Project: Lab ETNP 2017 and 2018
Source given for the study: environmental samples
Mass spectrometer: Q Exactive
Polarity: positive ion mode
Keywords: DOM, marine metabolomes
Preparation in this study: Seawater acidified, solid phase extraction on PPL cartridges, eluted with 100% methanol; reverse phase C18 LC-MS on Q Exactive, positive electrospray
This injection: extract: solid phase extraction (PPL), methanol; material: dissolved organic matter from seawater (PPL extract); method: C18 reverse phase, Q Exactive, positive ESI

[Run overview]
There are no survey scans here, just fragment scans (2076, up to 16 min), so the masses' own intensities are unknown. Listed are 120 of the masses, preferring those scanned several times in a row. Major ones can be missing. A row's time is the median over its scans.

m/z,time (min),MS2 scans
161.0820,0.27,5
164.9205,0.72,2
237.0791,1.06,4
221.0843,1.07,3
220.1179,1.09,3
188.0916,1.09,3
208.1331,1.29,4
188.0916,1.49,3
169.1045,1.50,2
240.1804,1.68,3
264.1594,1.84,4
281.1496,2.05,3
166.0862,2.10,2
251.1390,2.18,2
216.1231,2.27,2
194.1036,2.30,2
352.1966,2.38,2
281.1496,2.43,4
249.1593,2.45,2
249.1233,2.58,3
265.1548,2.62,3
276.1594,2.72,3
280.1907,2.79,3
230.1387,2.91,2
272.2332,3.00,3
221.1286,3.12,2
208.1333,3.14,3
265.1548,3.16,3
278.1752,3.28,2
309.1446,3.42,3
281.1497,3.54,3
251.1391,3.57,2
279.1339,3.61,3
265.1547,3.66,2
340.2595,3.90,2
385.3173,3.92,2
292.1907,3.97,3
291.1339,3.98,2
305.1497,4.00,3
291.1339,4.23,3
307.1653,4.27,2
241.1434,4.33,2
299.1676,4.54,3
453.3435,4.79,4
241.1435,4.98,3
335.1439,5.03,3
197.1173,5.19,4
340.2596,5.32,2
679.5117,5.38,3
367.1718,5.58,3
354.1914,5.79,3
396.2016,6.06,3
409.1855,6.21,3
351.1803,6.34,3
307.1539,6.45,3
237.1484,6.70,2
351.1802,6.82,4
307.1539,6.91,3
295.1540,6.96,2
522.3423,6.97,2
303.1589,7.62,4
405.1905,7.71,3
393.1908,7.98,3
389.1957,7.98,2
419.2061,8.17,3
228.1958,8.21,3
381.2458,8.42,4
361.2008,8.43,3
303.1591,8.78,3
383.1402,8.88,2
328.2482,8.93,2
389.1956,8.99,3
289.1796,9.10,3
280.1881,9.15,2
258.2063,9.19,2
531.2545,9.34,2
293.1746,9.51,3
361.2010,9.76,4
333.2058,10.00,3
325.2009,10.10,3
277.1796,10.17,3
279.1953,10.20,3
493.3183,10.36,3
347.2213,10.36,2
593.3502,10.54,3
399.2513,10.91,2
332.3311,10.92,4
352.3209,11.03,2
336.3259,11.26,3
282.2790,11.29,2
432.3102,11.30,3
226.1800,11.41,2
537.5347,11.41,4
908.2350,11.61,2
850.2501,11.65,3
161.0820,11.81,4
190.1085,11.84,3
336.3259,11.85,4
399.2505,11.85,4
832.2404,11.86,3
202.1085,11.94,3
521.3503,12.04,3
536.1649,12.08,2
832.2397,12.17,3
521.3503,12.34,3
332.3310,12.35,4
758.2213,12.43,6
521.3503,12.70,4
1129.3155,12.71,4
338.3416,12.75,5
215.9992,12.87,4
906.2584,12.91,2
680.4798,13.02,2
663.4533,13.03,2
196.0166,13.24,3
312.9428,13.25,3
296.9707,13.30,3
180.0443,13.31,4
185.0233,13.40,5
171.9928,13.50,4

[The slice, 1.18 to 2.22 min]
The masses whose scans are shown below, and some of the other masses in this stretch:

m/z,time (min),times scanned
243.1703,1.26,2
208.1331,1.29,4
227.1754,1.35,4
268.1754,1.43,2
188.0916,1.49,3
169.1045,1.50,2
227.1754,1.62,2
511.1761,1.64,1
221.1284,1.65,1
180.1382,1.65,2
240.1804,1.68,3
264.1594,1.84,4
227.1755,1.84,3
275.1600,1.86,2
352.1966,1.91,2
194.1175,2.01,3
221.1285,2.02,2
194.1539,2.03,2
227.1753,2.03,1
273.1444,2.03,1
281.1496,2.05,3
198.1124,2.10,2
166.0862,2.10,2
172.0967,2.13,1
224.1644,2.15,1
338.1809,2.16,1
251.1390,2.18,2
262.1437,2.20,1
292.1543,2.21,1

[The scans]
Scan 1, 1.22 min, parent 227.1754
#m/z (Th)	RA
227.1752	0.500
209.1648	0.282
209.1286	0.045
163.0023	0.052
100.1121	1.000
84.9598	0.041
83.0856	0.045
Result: The ion is C12H23N2O2+.
Assigned peaks: 83.0856: C6H11+; 100.1121: C6H14N+; 209.1648: C12H21N2O+; 227.1752: C12H23N2O2+ precursor

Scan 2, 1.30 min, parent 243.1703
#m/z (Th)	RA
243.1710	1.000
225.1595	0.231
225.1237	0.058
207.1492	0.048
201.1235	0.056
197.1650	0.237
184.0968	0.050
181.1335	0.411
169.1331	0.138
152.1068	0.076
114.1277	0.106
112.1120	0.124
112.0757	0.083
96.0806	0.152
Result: The ion is C12H23N2O3+.
Assigned peaks: 96.0806: C6H10N+; 112.0757: C6H10NO+; 112.1120: C7H14N+; 114.1277: C7H16N+; 152.1068: C9H14NO+; 169.1331: C9H17N2O+; 181.1335: C10H17N2O+; 184.0968: C9H14NO3+; 197.1650: C11H21N2O+; 201.1235: C9H17N2O3+; 207.1492: C12H19N2O+; 225.1595: C12H21N2O2+; 243.1710: C12H23N2O3+ precursor

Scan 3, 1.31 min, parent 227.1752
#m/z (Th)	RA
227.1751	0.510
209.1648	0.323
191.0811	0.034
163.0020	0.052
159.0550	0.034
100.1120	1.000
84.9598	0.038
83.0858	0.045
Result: The ion is C12H23N2O2+.
Assigned peaks: 83.0858: C6H11+; 100.1120: C6H14N+; 209.1648: C12H21N2O+; 227.1751: C12H23N2O2+ precursor

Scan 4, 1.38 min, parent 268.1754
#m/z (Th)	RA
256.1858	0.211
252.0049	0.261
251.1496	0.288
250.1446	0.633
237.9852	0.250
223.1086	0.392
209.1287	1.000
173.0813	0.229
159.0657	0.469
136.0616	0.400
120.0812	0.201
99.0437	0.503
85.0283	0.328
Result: Ion formula probably C11H26NO6+. Another ion of the same compound would help confirm this.

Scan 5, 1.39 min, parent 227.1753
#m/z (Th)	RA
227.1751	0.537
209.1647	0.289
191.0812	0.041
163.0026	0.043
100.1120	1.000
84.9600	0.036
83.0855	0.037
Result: Likely formula C12H22N2O2 ([M+H]+, ion C12H23N2O2+).
Possible structures for C12H22N2O2 [M+H]+ (probability): 1,8-diazacyclotetradecane-2,7-dione, O=C1CCCCC(=O)NCCCCCCN1: 27%; something else: 73%
Assigned peaks: 100.1120: C6H14N+; 209.1647: C12H21N2O+; 227.1751: C12H23N2O2+ precursor

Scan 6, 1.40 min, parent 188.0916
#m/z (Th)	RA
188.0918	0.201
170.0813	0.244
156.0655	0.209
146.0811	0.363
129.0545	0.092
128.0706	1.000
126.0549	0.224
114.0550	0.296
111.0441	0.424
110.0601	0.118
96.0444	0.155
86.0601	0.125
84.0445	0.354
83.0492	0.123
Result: The ion is C8H14NO4+. Likely class: Organooxygen compounds.
Assigned peaks: 83.0492: C5H7O+; 84.0445: C4H6NO+; 86.0601: C4H8NO+; 96.0444: C5H6NO+; 110.0601: C6H8NO+; 111.0441: C6H7O2+; 114.0550: C5H8NO2+; 126.0549: C6H8NO2+; 128.0706: C6H10NO2+; 129.0545: C6H9O3+; 146.0811: C6H12NO3+; 156.0655: C7H10NO3+; 170.0813: C8H12NO3+; 188.0918: C8H14NO4+ precursor

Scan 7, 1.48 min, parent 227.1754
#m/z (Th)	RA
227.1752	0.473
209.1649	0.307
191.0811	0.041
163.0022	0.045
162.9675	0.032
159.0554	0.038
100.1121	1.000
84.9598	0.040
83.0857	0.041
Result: The ion is C12H23N2O2+.
Assigned peaks: 83.0857: C6H11+; 100.1121: C6H14N+; 209.1649: C12H21N2O+; 227.1752: C12H23N2O2+ precursor

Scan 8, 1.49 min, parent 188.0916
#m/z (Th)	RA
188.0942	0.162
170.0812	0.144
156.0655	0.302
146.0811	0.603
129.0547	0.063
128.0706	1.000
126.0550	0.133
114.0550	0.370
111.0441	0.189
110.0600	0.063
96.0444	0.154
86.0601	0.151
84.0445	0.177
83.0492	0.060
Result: The ion is C8H14NO4+. Likely class: Organooxygen compounds.
Assigned peaks: 83.0492: C5H7O+; 84.0445: C4H6NO+; 86.0601: C4H8NO+; 96.0444: C5H6NO+; 110.0600: C6H8NO+; 111.0441: C6H7O2+; 114.0550: C5H8NO2+; 126.0550: C6H8NO2+; 128.0706: C6H10NO2+; 129.0547: C6H9O3+; 146.0811: C6H12NO3+; 156.0655: C7H10NO3+; 170.0812: C8H12NO3+

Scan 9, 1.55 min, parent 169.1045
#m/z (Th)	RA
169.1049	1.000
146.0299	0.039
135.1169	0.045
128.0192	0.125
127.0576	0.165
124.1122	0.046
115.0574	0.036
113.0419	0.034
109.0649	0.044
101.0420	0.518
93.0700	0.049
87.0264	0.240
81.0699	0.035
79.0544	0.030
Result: The ion is C10H17S+.
Assigned peaks: 79.0544: C6H7+; 81.0699: C6H9+; 87.0264: C4H7S+; 93.0700: C7H9+; 101.0420: C5H9S+; 113.0419: C6H9S+; 115.0574: C6H11S+; 127.0576: C7H11S+; 135.1169: C10H15+; 169.1049: C10H17S+ precursor

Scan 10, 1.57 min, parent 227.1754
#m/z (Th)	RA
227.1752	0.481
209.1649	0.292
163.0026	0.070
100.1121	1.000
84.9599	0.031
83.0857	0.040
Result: The ion is C12H23N2O2+.
Assigned peaks: 83.0857: C6H11+; 100.1121: C6H14N+; 209.1649: C12H21N2O+; 227.1752: C12H23N2O2+ precursor

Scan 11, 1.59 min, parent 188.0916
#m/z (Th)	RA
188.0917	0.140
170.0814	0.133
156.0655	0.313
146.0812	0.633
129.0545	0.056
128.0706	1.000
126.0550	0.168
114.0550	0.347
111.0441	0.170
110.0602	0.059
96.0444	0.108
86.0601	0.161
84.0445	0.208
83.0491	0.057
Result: The ion is C8H14NO4+. Likely class: Organooxygen compounds.
Assigned peaks: 83.0491: C5H7O+; 84.0445: C4H6NO+; 86.0601: C4H8NO+; 96.0444: C5H6NO+; 110.0602: C6H8NO+; 111.0441: C6H7O2+; 114.0550: C5H8NO2+; 126.0550: C6H8NO2+; 128.0706: C6H10NO2+; 129.0545: C6H9O3+; 146.0812: C6H12NO3+; 156.0655: C7H10NO3+; 170.0814: C8H12NO3+; 188.0917: C8H14NO4+ precursor

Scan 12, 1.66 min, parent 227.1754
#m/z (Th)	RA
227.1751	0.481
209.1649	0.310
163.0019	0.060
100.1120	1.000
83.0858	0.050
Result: The ion is C12H23N2O2+.
Assigned peaks: 83.0858: C6H11+; 100.1120: C6H14N+; 209.1649: C12H21N2O+; 227.1751: C12H23N2O2+ precursor

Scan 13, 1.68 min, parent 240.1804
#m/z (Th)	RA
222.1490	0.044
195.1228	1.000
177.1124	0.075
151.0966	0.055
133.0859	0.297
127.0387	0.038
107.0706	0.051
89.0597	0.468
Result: Likely formula C10H22O5 ([M+NH4]+, ion C10H26NO5+). Likely class: Organooxygen compounds.
Possible structures for C10H22O5 [M+NH4]+ (probability): 3,6,9,12-Tetraoxatetradecan-1-ol, CCOCCOCCOCCOCCO: 43%; something else: 57%
Assigned peaks: 89.0597: C4H9O2+; 107.0706: C4H11O3+; 151.0966: C6H15O4+; 177.1124: C8H17O4+; 195.1228: C8H19O5+

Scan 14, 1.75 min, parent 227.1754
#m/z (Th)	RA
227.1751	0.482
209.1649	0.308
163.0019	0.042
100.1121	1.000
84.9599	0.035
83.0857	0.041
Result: The ion is C12H23N2O2+.
Assigned peaks: 83.0857: C6H11+; 100.1121: C6H14N+; 209.1649: C12H21N2O+; 227.1751: C12H23N2O2+ precursor

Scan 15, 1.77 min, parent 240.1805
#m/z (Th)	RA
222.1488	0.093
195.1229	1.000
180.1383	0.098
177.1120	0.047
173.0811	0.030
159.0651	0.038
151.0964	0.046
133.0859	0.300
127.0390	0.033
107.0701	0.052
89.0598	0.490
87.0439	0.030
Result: Likely formula C10H22O5 ([M+NH4]+, ion C10H26NO5+). Likely class: Organooxygen compounds.
Possible structures for C10H22O5 [M+NH4]+ (probability): 3,6,9,12-Tetraoxatetradecan-1-ol, CCOCCOCCOCCOCCO: 43%; something else: 57%
Assigned peaks: 89.0598: C4H9O2+; 107.0701: C4H11O3+; 151.0964: C6H15O4+; 177.1120: C8H17O4+; 195.1229: C8H19O5+

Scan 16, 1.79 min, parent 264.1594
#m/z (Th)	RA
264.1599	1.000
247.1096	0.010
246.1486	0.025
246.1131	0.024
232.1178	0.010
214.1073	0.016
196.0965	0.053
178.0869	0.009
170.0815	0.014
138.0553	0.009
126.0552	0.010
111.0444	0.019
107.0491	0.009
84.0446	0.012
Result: The ion is C15H22NO3+.
Possible structures for C15H21NO3 [M+H]+ (probability): Metostilenol, COc1ccc(C=CC(O)CN2CCOCC2)cc1: 30%; something else: 70%
Assigned peaks: 84.0446: C4H6NO+; 107.0491: C7H7O+; 111.0444: C6H7O2+; 126.0552: C6H8NO2+; 138.0553: C7H8NO2+; 170.0815: C8H12NO3+; 178.0869: C10H12NO2+; 196.0965: C10H14NO3+; 246.1486: C15H20NO2+; 264.1599: C15H22NO3+ precursor

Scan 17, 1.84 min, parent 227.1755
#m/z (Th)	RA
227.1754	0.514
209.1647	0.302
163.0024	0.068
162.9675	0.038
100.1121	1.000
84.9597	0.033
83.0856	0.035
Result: The ion is C12H23N2O2+.
Assigned peaks: 100.1121: C6H14N+; 209.1647: C12H21N2O+; 227.1754: C12H23N2O2+ precursor

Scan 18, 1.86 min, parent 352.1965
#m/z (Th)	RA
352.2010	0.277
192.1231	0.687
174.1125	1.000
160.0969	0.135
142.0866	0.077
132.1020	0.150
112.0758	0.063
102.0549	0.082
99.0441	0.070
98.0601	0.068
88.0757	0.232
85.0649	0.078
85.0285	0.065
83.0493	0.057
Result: Likely formula C15H29NO8 ([M+H]+, ion C15H30NO8+). Likely class: Organooxygen compounds.
Possible structures for C15H29NO8 [M+H]+ (probability): COC1COC(OC2C(C)OC(O)C(O)C2N(C)C)C(OC)C1O: 9%; COC1C(O)C(C)OC(OC2C(C)OC(O)C(O)C2N(C)C)C1O (in silico): 6%; COC1C(OC2C(O)OC(C)C(O)C2N(C)C)OC(C)C(O)C1O (in silico): 3%; something else: 82%
Assigned peaks: 83.0493: C5H7O+; 85.0285: C4H5O2+; 85.0649: C5H9O+; 88.0757: C4H10NO+; 98.0601: C5H8NO+; 99.0441: C5H7O2+; 102.0549: C4H8NO2+; 112.0758: C6H10NO+; 132.1020: C6H14NO2+; 142.0866: C7H12NO2+; 160.0969: C7H14NO3+; 174.1125: C8H16NO3+; 192.1231: C8H18NO4+

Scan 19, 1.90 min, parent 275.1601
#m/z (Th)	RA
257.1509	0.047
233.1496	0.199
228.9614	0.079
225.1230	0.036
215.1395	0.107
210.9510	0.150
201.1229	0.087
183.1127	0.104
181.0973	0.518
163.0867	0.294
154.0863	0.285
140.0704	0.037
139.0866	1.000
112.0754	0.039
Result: The ion is C12H23N2O5+.
Assigned peaks: 139.0866: C7H11N2O+; 154.0863: C8H12NO2+; 163.0867: C9H11N2O+; 181.0973: C9H13N2O2+; 183.1127: C9H15N2O2+; 201.1229: C9H17N2O3+; 215.1395: C10H19N2O3+; 233.1496: C10H21N2O4+

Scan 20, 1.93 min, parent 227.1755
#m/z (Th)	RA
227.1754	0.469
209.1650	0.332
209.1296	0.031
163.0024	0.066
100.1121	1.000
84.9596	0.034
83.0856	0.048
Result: The ion is C12H23N2O2+.
Assigned peaks: 83.0856: C6H11+; 100.1121: C6H14N+; 209.1650: C12H21N2O+; 227.1754: C12H23N2O2+ precursor

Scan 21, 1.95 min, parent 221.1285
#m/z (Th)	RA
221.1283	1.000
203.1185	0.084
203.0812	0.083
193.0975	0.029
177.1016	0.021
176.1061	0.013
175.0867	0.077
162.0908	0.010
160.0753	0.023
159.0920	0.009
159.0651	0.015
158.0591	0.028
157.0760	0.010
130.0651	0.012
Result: The ion is C12H17N2O2+.
Assigned peaks: 130.0651: C9H8N+; 157.0760: C10H9N2+; 158.0591: C10H8NO+; 159.0920: C10H11N2+; 160.0753: C10H10NO+; 162.0908: C10H12NO+; 175.0867: C10H11N2O+; 176.1061: C11H14NO+; 177.1016: C10H13N2O+; 193.0975: C10H13N2O2+; 203.1185: C12H15N2O+; 221.1283: C12H17N2O2+ precursor

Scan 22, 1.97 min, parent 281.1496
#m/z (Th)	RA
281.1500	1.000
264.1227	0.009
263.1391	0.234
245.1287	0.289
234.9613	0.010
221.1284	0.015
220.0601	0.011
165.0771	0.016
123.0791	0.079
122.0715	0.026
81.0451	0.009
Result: The ion is C14H21N2O4+.
Assigned peaks: 221.1284: C12H17N2O2+; 245.1287: C14H17N2O2+; 263.1391: C14H19N2O3+; 281.1500: C14H21N2O4+ precursor

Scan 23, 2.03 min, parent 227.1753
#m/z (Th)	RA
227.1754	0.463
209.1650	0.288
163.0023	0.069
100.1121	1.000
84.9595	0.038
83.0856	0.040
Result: The ion is C12H23N2O2+.
Assigned peaks: 100.1121: C6H14N+; 209.1650: C12H21N2O+; 227.1754: C12H23N2O2+ precursor

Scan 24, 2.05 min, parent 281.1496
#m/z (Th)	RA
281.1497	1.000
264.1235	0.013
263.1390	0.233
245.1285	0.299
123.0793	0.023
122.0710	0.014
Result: The ion is C14H21N2O4+.
Assigned peaks: 245.1285: C14H17N2O2+; 263.1390: C14H19N2O3+; 264.1235: C14H18NO4+; 281.1497: C14H21N2O4+ precursor

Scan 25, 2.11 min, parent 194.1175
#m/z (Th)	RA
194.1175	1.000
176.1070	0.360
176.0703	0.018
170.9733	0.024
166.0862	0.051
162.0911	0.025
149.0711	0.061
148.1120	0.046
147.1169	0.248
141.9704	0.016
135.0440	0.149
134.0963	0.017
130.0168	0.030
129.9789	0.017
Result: The ion is C11H16NO2+.
Assigned peaks: 134.0963: C9H12N+; 135.0440: C8H7O2+; 148.1120: C10H14N+; 162.0911: C10H12NO+; 166.0862: C9H12NO2+; 176.1070: C11H14NO+; 194.1175: C11H16NO2+ precursor

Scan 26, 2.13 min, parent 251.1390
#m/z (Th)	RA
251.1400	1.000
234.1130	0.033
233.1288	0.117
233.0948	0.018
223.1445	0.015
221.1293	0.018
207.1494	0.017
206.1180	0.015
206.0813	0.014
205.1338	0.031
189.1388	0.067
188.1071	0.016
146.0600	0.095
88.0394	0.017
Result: Likely formula C13H18N2O3 ([M+H]+, ion C13H19N2O3+).
Possible structures for C13H18N2O3 [M+H]+ (probability): Cladosin C (major tautomer), CC(C)=C1NC(=O)C(C(=N)C=CCC(C)O)=C1O: 30%; something else: 70%
Assigned peaks: 88.0394: C3H6NO2+; 146.0600: C9H8NO+; 188.1071: C12H14NO+; 189.1388: C12H17N2+; 205.1338: C12H17N2O+; 206.0813: C11H12NO3+; 206.1180: C12H16NO2+; 207.1494: C12H19N2O+; 221.1293: C12H17N2O2+; 223.1445: C12H19N2O2+; 233.1288: C13H17N2O2+; 234.1130: C13H16NO3+; 251.1400: C13H19N2O3+ precursor

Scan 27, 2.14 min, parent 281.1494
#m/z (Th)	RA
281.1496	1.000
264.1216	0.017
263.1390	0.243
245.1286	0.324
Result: The ion is C14H21N2O4+.
Possible structures for C14H20N2O4 [M+H]+ (probability): NCCCC(NC(Cc1ccccc1)C(=O)O)C(=O)O: 16%; 2,5-bis(propylamino)terephthalic acid, CCCNc1cc(C(=O)O)c(NCCC)cc1C(=O)O: 9%; something else: 75%
Assigned peaks: 245.1286: C14H17N2O2+; 263.1390: C14H19N2O3+; 281.1496: C14H21N2O4+ precursor

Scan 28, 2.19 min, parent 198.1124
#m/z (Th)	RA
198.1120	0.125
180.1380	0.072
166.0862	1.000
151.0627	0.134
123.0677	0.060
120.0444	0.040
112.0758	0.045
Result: Likely formula C10H15NO3 ([M+H]+, ion C10H16NO3+).
Assigned peaks: 112.0758: C6H10NO+; 151.0627: C8H9NO2+•; 166.0862: C9H12NO2+; 198.1120: C10H16NO3+ precursor

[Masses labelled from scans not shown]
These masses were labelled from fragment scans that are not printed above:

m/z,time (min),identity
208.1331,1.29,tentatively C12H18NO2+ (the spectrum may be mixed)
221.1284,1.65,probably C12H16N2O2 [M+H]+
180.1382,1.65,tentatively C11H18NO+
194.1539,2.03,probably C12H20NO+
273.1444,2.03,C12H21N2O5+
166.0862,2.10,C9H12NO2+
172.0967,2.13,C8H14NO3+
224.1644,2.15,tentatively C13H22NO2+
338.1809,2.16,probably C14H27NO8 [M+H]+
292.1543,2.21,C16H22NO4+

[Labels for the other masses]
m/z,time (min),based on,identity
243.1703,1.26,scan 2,C12H23N2O3+
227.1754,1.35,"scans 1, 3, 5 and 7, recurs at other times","probably C12H22N2O2 [M+H]+ (perhaps background, or a peak's tail)"
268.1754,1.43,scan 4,tentatively C11H26NO6+
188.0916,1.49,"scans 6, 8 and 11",C8H14NO4+
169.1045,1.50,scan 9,C10H17S+
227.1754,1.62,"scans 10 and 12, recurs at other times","C12H23N2O2+ (perhaps background, or a peak's tail)"
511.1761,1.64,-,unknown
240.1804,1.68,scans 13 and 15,probably C10H22O5 [M+NH4]+
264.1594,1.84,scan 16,C15H22NO3+
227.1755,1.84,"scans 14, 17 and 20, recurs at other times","C12H23N2O2+ (perhaps background, or a peak's tail)"
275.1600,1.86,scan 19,C12H23N2O5+
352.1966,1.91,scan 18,probably C15H29NO8 [M+H]+
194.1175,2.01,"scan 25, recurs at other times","C11H16NO2+ (perhaps background, or a peak's tail)"
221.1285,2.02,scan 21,C12H17N2O2+
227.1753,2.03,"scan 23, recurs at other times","C12H23N2O2+ (perhaps background, or a peak's tail)"
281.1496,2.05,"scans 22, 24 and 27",C14H21N2O4+
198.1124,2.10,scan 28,probably C10H15NO3 [M+H]+
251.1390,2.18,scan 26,probably C13H18N2O3 [M+H]+
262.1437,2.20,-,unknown